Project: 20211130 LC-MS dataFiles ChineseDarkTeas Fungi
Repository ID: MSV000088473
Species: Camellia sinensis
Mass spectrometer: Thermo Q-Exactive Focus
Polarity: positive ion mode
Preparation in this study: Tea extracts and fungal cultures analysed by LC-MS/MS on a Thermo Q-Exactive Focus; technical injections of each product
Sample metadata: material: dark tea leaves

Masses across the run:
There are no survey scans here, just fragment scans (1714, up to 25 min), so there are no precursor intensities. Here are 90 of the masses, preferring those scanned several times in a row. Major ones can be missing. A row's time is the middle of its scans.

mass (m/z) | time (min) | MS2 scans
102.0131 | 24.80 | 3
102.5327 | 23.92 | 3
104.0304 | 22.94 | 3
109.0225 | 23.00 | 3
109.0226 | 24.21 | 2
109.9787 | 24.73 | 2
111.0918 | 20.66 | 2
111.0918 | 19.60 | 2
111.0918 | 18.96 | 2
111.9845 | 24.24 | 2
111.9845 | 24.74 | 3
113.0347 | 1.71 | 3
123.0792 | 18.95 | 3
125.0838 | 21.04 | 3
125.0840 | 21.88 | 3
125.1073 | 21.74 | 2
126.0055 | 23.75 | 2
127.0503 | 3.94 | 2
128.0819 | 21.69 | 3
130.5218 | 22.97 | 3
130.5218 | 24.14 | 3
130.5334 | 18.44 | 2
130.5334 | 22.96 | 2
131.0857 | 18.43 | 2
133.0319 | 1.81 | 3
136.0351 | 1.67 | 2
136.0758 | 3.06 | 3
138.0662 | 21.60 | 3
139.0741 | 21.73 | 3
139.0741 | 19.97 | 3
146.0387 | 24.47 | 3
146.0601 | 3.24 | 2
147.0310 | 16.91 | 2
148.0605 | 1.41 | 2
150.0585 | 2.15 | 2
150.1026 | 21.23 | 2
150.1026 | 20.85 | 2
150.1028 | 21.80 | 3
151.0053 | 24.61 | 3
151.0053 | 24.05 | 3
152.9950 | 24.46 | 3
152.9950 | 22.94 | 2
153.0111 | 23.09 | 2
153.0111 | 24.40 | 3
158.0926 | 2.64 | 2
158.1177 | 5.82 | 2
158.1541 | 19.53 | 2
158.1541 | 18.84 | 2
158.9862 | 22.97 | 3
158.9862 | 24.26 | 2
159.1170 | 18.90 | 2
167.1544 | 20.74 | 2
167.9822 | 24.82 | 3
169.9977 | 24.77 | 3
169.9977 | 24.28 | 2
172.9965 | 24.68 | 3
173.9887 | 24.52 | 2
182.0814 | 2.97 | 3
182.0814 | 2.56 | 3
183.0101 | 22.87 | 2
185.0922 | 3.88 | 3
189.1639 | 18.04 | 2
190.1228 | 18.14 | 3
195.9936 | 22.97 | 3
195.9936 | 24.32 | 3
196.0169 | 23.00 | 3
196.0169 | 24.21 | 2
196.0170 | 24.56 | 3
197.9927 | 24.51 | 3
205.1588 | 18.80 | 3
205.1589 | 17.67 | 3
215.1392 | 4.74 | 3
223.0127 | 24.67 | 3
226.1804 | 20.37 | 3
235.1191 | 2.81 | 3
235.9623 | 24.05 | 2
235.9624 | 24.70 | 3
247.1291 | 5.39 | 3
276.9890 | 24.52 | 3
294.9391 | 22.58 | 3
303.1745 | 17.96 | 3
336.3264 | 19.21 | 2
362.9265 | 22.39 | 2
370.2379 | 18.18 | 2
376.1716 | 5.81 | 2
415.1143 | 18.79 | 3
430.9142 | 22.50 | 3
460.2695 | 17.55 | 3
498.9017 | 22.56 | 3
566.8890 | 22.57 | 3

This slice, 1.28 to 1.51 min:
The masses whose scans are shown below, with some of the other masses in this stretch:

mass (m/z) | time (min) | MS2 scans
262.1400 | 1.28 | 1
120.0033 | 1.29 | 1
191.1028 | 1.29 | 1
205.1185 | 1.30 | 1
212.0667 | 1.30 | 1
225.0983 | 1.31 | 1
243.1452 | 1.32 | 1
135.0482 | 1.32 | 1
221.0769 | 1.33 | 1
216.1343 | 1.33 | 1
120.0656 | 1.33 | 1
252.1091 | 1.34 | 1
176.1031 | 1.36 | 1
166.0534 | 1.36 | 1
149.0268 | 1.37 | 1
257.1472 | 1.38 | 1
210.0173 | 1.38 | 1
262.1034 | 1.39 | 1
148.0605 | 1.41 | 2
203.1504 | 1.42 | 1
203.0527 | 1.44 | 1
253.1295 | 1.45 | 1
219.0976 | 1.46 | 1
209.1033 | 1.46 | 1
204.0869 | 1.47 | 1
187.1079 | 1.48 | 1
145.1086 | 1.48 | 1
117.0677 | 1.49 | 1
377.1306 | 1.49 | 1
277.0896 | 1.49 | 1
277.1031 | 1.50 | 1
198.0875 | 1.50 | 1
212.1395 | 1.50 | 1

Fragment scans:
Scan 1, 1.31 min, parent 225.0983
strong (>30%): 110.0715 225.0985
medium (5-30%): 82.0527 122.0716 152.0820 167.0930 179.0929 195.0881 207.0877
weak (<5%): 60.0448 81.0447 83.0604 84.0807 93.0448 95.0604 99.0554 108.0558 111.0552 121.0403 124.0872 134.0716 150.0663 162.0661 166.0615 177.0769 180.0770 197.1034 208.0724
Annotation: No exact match. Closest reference: Ser-His, NC(CO)C(=O)NC(Cc1cnc[nH]1)C(=O)O ([M+H]+ 243.1088), shifted by -18.0106 (-H2O). (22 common, 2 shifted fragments) Ion formula C9H13N4O3+. The formula is firmer than the structure.
Peak assignments: 60.0448 = C2H6NO+ (C7H7N3O2 lost) | 81.0447 = C4H5N2+ (C5H8N2O3 lost) | 83.0604 = C4H7N2+ (C5H6N2O3 lost) | 93.0448 = C5H5N2+ (C4H8N2O3 lost) | 95.0604 = C5H7N2+ (C4H6N2O3 lost) | 99.0554 = C4H7N2O+ (C5H6N2O2 lost) | 108.0558 = C5H6N3+ (C4H7NO3 lost) | 110.0715 = C5H8N3+ (C4H5NO3 lost) | 111.0552 = C5H7N2O+ (C4H6N2O2 lost) | 122.0716 = C6H8N3+ (C3H5NO3 lost) | 124.0872 = C6H10N3+ (C3H3NO3 lost) | 134.0716 = C7H8N3+ (C2H5NO3 lost) | 150.0663 = C7H8N3O+ (C2H5NO2 lost) | 152.0820 = C7H10N3O+ (C2H3NO2 lost) | 162.0661 = C8H8N3O+ (CH5NO2 lost) | 166.0615 = C7H8N3O2+ (C2H5NO lost) | 167.0930 = C7H11N4O+ (C2H2O2 lost) | 177.0769 = C8H9N4O+ (CH4O2 lost) | 179.0929 = C8H11N4O+ (CH2O2 lost) | 180.0770 = C8H10N3O2+ (CH3NO lost) | 195.0881 = C8H11N4O2+ (CH2O lost) | 197.1034 = C8H13N4O2+ (CO lost) | 207.0877 = C9H11N4O2+ (H2O lost) | 208.0724 = C9H10N3O3+ (NH3 lost) | 225.0985 = precursor

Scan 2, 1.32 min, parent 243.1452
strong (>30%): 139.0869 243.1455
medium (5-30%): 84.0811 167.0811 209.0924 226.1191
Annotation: Ion C10H19N4O3+, likely [M+H]+ of C10H18N4O3; structure open. Confidence 0.88.
Peak assignments: 84.0811 = C5H10N+ (C5H9N3O3 lost) | 139.0869 = C7H11N2O+ (C3H8N2O2 lost) | 167.0811 = C8H11N2O2+ (C2H8N2O lost) | 226.1191 = C10H16N3O3+ (NH3 lost) | 243.1455 = precursor

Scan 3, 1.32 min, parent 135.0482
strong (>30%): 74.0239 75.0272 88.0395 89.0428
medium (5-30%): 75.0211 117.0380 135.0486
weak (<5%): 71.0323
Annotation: Ion C5H11O2S+, likely [M+H]+ of C5H10O2S; structure open. Confidence 0.73.
Candidates for C5H10O2S [M+H]+, with the chance of each: Methyl 3-(methylthio)propionate, COC(=O)CCSC: 0.10 | not listed: 0.90
Peak assignments: 75.0272 = C3H7S+ (C2H4O2 lost) | 89.0428 = C4H9S+ (CH2O2 lost) | 117.0380 = C5H9OS+ (H2O lost) | 135.0486 = precursor

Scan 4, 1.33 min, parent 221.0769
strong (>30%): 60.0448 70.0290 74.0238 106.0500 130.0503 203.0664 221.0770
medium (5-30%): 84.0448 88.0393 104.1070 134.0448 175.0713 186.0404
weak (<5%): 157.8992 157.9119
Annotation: Ion C7H13N2O6+, likely [M+H]+ of C7H12N2O6; structure open. Confidence 0.99.
Candidates for C7H12N2O6 [M+H]+, with the chance of each: beta-Aspartylserine, NC(CC(=O)NC(CO)C(=O)O)C(=O)O: 0.37 | Asp-Ser, NC(CC(=O)O)C(=O)NC(CO)C(=O)O: 0.04 | not listed: 0.59
Peak assignments: 60.0448 = C2H6NO+ (C5H7NO5 lost) | 70.0290 = C3H4NO+ (C4H9NO5 lost) | 74.0238 = C2H4NO2+ (C5H9NO4 lost) | 84.0448 = C4H6NO+ (C3H7NO5 lost) | 88.0393 = C3H6NO2+ (C4H7NO4 lost) | 106.0500 = C3H8NO3+ (C4H5NO3 lost) | 130.0503 = C5H8NO3+ (C2H5NO3 lost) | 134.0448 = C4H8NO4+ (C3H5NO2 lost) | 175.0713 = C6H11N2O4+ (CH2O2 lost) | 186.0404 = C7H8NO5+ (H2O + NH3 lost) | 203.0664 = C7H11N2O5+ (H2O lost) | 221.0770 = precursor

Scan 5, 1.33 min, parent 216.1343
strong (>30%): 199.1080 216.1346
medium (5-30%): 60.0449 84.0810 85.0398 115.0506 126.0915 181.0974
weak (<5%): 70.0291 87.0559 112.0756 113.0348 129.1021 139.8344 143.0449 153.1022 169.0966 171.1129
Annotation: The ion is C9H18N3O3+. Confidence 0.99. Class: Carboxylic acids and derivatives.
Peak assignments: 60.0449 = C2H6NO+ (C7H12N2O2 lost) | 70.0291 = C3H4NO+ (C6H14N2O2 lost) | 84.0810 = C5H10N+ (C4H8N2O3 lost) | 85.0398 = C3H5N2O+ (C6H13NO2 lost) | 115.0506 = C4H7N2O2+ (C5H11NO lost) | 126.0915 = C7H12NO+ (C2H6N2O2 lost) | 143.0449 = C5H7N2O3+ (C4H11N lost) | 171.1129 = C8H15N2O2+ (CH3NO lost) | 181.0974 = C9H13N2O2+ (H2O + NH3 lost) | 199.1080 = C9H15N2O3+ (NH3 lost) | 216.1346 = precursor

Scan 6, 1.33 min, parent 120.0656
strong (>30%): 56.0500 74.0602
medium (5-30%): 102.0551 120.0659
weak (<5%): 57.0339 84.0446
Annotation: Ion C4H10NO3+, likely [M+H]+ of C4H9NO3; structure open. Confidence 1.00. Class: Carboxylic acids and derivatives.
Candidates for C4H9NO3 [M+H]+, with the chance of each: threonine, CC(O)C(N)C(=O)O: 0.16 | not listed: 0.84
Peak assignments: 56.0500 = C3H6N+ (CH2O2 + H2O lost) | 57.0339 = C3H5O+ (CH5NO2 lost) | 74.0602 = C3H8NO+ (CH2O2 lost) | 84.0446 = C4H6NO+ (2 H2O lost) | 102.0551 = C4H8NO2+ (H2O lost) | 120.0659 = precursor

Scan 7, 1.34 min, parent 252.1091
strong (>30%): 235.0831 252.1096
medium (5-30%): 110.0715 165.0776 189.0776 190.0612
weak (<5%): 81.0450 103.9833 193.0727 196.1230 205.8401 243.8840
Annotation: Ion C10H14N5O3+, likely [M+H]+ of C10H13N5O3; structure open. Confidence 0.80. Class: Carboxylic acids and derivatives.
Candidates, with the chance of each: NC(=O)CC1NC(=O)C(Cc2cnc[nH]2)NC1=O as [M+H]+ (in silico): 0.20 | Asparaginyl-Histidine, NC(=O)CC(N)C(=O)NC(Cc1c[nH]cn1)C(=O)O as [M+H-H2O]+: 0.04 | not listed: 0.76
Peak assignments: 81.0450 = C4H5N2+ (C6H9N3O3 lost) | 110.0715 = C5H8N3+ (C5H6N2O3 lost) | 165.0776 = C7H9N4O+ (C3H5NO2 lost) | 189.0776 = C9H9N4O+ (CH5NO2 lost) | 190.0612 = C9H8N3O2+ (CH6N2O lost) | 193.0727 = C8H9N4O2+ (C2H5NO lost) | 235.0831 = C10H11N4O3+ (NH3 lost) | 252.1096 = precursor

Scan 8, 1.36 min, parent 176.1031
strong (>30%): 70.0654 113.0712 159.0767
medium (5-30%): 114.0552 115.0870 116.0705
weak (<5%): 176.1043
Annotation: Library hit: Citrulline; C6H13N3O3; [M+H]+; NC(=O)NCCCC(N)C(=O)O. Belongs to Carboxylic acids and derivatives.
Peak assignments: 70.0654 = C4H8N+ (C2H6N2O3 lost) | 113.0712 = C5H9N2O+ (CH5NO2 lost) | 114.0552 = C5H8NO2+ (CH6N2O lost) | 115.0870 = C5H11N2O+ (CH3NO2 lost) | 116.0705 = C5H10NO2+ from *CCCC(N)C(=O)O | 159.0767 = C6H11N2O3+ (NH3 lost) | 176.1043 = precursor

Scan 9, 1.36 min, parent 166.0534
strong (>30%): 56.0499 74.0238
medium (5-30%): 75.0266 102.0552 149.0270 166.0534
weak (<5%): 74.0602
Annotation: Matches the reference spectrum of Methionine sulfoxide. Formula C5H11NO3S, ion [M+H]+, structure CS(=O)CCC(N)C(=O)O. Belongs to Organic acids and derivatives > Carboxylic acids and derivatives.
Peak assignments: 56.0499 = C3H6N+ (C2H6O3S lost) | 74.0238 = C2H4NO2+ (C3H8OS lost) | 74.0602 = C3H8NO+ (C2H4O2S lost) | 102.0552 = C4H8NO2+ from *CCC(N)C(=O)O | 149.0270 = C5H9O3S+ (NH3 lost) | 166.0534 = precursor

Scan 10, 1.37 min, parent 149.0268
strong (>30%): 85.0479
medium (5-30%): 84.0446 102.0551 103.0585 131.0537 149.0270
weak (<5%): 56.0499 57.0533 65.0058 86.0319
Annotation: Elutes with scan 9, and the two masses fit one molecule, C5H11NO3S, as [M+H]+ there and [M+H-NH3]+ here. The ion is then C5H9O3S+.

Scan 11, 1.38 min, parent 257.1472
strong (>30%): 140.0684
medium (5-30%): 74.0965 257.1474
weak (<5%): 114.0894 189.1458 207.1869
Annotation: The ion is C10H22N2NaO4+. Confidence 0.96. Class: Carboxylic acids and derivatives.
Peak assignments: 74.0965 = C4H12N+ (C6H10NNaO4 lost) | 140.0684 = C5H11NNaO2+ (C5H11NO2 lost) | 257.1474 = precursor

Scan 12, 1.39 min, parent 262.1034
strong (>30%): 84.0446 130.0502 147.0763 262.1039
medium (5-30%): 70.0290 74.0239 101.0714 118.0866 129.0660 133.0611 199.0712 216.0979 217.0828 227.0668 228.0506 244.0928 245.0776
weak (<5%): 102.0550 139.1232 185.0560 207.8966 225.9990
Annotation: [M+H]+ of C9H15N3O6; a weak lead is NC(=O)CCC(NC(=O)CC(N)C(=O)O)C(=O)O or something close to it. Confidence 0.50.
Candidates for C9H15N3O6 [M+H]+, with the chance of each: NC(=O)CCC(NC(=O)CC(N)C(=O)O)C(=O)O: 0.27 | aspartylglutamine, NC(=O)CCC(NC(=O)C(N)CC(=O)O)C(=O)O: 0.12 | gamma-Glutamylasparagine, NC(=O)CC(NC(=O)CCC(N)C(=O)O)C(=O)O: 0.06 | not listed: 0.55
Peak assignments: 70.0290 = C3H4NO+ (C6H12N2O5 lost) | 74.0239 = C2H4NO2+ (C7H12N2O4 lost) | 84.0446 = C4H6NO+ (C5H10N2O5 lost) | 101.0714 = C4H9N2O+ (C5H7NO5 lost) | 102.0550 = C4H8NO2+ (C5H8N2O4 lost) | 118.0866 = C5H12NO2+ (C4H4N2O4 lost) | 129.0660 = C5H9N2O2+ (C4H7NO4 lost) | 130.0502 = C5H8NO3+ (C4H8N2O3 lost) | 133.0611 = C4H9N2O3+ (C5H7NO3 lost) | 147.0763 = C5H11N2O3+ (C4H5NO3 lost) | 199.0712 = C8H11N2O4+ (CH5NO2 lost) | 216.0979 = C8H14N3O4+ (CH2O2 lost) | 217.0828 = C8H13N2O5+ (CH3NO lost) | 227.0668 = C9H11N2O5+ (H2O + NH3 lost) | 244.0928 = C9H14N3O5+ (H2O lost) | 245.0776 = C9H13N2O6+ (NH3 lost) | 262.1039 = precursor

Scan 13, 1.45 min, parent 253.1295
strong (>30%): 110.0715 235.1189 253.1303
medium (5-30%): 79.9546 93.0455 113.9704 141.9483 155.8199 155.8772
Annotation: [M+H]+ of C11H16N4O3; a weak lead is Histidylproline, NC(Cc1c[nH]cn1)C(=O)N1CCCC1C(=O)O or something close to it. Confidence 0.52. Class: Carboxylic acids and derivatives.
Peak assignments: 93.0455 = C5H5N2+ (C6H12N2O3 lost) | 110.0715 = C5H8N3+ (C6H9NO3 lost) | 235.1189 = C11H15N4O2+ (H2O lost) | 253.1303 = precursor

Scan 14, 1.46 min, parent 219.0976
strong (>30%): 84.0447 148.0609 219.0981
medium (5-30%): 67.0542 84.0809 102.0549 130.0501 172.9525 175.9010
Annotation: [M+H]+ of C8H14N2O5; probably Alanine glutamate, CC(N)C(=O)NC(CCC(=O)O)C(=O)O or a near isomer. Confidence 0.80. Class: Carboxylic acids and derivatives.
Peak assignments: 67.0542 = C5H7+ (C3H8N2O5 lost) | 84.0447 = C4H6NO+ (C4H9NO4 lost) | 84.0809 = C5H10N+ (C3H5NO5 lost) | 102.0549 = C4H8NO2+ (C4H7NO3 lost) | 130.0501 = C5H8NO3+ (C3H7NO2 lost) | 148.0609 = C5H10NO4+ (C3H5NO lost) | 219.0981 = precursor

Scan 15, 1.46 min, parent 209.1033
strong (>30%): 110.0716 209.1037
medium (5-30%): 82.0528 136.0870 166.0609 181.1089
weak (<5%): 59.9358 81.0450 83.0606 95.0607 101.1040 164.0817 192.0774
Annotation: The ion is C9H13N4O2+. Confidence 1.00. Class: Carboxylic acids and derivatives.
Peak assignments: 83.0606 = C4H7N2+ (C5H6N2O2 lost) | 95.0607 = C5H7N2+ (C4H6N2O2 lost) | 110.0716 = C5H8N3+ (C4H5NO2 lost) | 136.0870 = C7H10N3+ (C2H3NO2 lost) | 164.0817 = C8H10N3O+ (CH3NO lost) | 166.0609 = C7H8N3O2+ (C2H5N lost) | 181.1089 = C8H13N4O+ (CO lost) | 192.0774 = C9H10N3O2+ (NH3 lost) | 209.1037 = precursor

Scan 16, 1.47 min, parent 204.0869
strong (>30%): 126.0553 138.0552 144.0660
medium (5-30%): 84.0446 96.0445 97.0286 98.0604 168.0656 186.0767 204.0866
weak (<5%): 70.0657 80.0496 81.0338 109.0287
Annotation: N-acetylglucosamine, C8H15NO6, [M+H-H2O]+, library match (level 2). SMILES CC(O)=NC1C(O)OC(CO)C(O)C1O Ambiguous: N-Acetyl-D-Mannosamine (CC(=O)NC(C=O)C(O)C(O)C(O)CO) fits too.
Peak assignments: 81.0338 = C5H5O+ (C3H9NO4 lost) | 84.0446 = C4H6NO+ (C4H8O4 lost) | 96.0445 = C5H6NO+ (C3H8O4 lost) | 97.0286 = C5H5O2+ (C3H9NO3 lost) | 98.0604 = C5H8NO+ (C3H6O4 lost) | 109.0287 = C6H5O2+ | 126.0553 = C6H8NO2+ (C2H6O3 lost) | 138.0552 = C7H8NO2+ | 144.0660 = C6H10NO3+ (C2H4O2 lost) | 168.0656 = C8H10NO3+ (2 H2O lost) | 186.0767 = C8H12NO4+ (H2O lost) | 204.0866 = precursor

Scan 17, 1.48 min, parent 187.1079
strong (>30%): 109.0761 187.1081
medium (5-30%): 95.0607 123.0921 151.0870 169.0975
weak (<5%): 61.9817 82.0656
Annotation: Ion C8H15N2O3+, likely [M+H]+ of C8H14N2O3; structure open. Confidence 0.89.
Peak assignments: 82.0656 = C5H8N+ (C3H7NO3 lost) | 95.0607 = C5H7N2+ (C3H8O3 lost) | 109.0761 = C6H9N2+ (C2H6O3 lost) | 123.0921 = C7H11N2+ (CH2O2 + H2O lost) | 151.0870 = C8H11N2O+ (2 H2O lost) | 169.0975 = C8H13N2O2+ (H2O lost) | 187.1081 = precursor

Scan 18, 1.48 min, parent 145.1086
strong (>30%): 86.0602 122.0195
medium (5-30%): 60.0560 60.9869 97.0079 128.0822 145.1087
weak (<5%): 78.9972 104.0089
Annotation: Tentatively 4-guanidinobutanamide, NC(=O)CCCN=C(N)N (C5H12N4O, [M+H]+). Confidence 0.52.
Candidates for C5H12N4O [M+H]+, with the chance of each: 4-guanidinobutanamide, NC(=O)CCCN=C(N)N: 0.52 | 4-(hydrazinylmethylideneamino)butanamide, NN=CNCCCC(N)=O: 0.07 | not listed: 0.41
Peak assignments: 86.0602 = C4H8NO+ (CH5N3 lost) | 128.0822 = C5H10N3O+ (NH3 lost) | 145.1087 = precursor

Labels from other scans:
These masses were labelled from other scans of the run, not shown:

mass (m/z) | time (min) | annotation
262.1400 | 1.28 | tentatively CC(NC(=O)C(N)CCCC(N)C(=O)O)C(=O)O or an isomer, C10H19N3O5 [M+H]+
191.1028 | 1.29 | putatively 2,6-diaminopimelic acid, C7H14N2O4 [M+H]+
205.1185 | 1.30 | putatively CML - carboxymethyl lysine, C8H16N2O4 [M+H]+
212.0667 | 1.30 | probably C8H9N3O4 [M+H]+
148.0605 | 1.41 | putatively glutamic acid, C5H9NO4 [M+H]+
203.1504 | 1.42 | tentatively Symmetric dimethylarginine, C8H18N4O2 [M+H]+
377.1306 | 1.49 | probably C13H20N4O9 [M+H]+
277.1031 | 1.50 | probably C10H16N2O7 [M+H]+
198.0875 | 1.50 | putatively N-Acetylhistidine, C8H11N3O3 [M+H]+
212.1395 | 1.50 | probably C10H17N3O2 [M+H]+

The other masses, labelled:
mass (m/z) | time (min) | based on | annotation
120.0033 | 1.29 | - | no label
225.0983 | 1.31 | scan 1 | C9H13N4O3+
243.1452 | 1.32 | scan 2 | probably C10H18N4O3 [M+H]+
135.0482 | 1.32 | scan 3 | probably C5H10O2S [M+H]+
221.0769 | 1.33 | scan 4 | probably C7H12N2O6 [M+H]+
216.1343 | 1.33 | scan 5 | C9H18N3O3+
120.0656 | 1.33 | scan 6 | probably C4H9NO3 [M+H]+
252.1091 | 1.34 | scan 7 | probably C10H13N5O3 [M+H]+
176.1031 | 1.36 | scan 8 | putatively Citrulline, C6H13N3O3 [M+H]+
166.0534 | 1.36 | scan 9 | putatively Methionine sulfoxide, C5H11NO3S [M+H]+
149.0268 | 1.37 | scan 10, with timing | probably [M+H-NH3]+ of the molecule that gives 166.0534 (putatively Methionine sulfoxide)
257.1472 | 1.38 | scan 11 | C10H22N2NaO4+
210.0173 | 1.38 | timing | probably [M+2Na-H]+ of the molecule that gives 166.0534 (putatively Methionine sulfoxide)
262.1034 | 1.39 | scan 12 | tentatively NC(=O)CCC(NC(=O)CC(N)C(=O)O)C(=O)O or an isomer, C9H15N3O6 [M+H]+
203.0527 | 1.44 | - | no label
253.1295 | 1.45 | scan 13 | tentatively Histidylproline or an isomer, C11H16N4O3 [M+H]+
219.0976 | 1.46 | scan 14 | likely Alanine glutamate or an isomer, C8H14N2O5 [M+H]+
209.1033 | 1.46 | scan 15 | C9H13N4O2+
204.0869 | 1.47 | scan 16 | putatively N-acetylglucosamine or an isomer, C8H15NO6 [M+H-H2O]+
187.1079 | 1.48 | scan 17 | probably C8H14N2O3 [M+H]+
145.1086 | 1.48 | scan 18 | tentatively 4-guanidinobutanamide, C5H12N4O [M+H]+
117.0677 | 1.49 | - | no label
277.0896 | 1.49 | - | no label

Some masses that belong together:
- At 1.36 min, 3 masses probably come from one molecule, putatively Methionine sulfoxide (C5H11NO3S): 166.0534 [M+H]+, 210.0173 [M+2Na-H]+ and 149.0268 [M+H-NH3]+.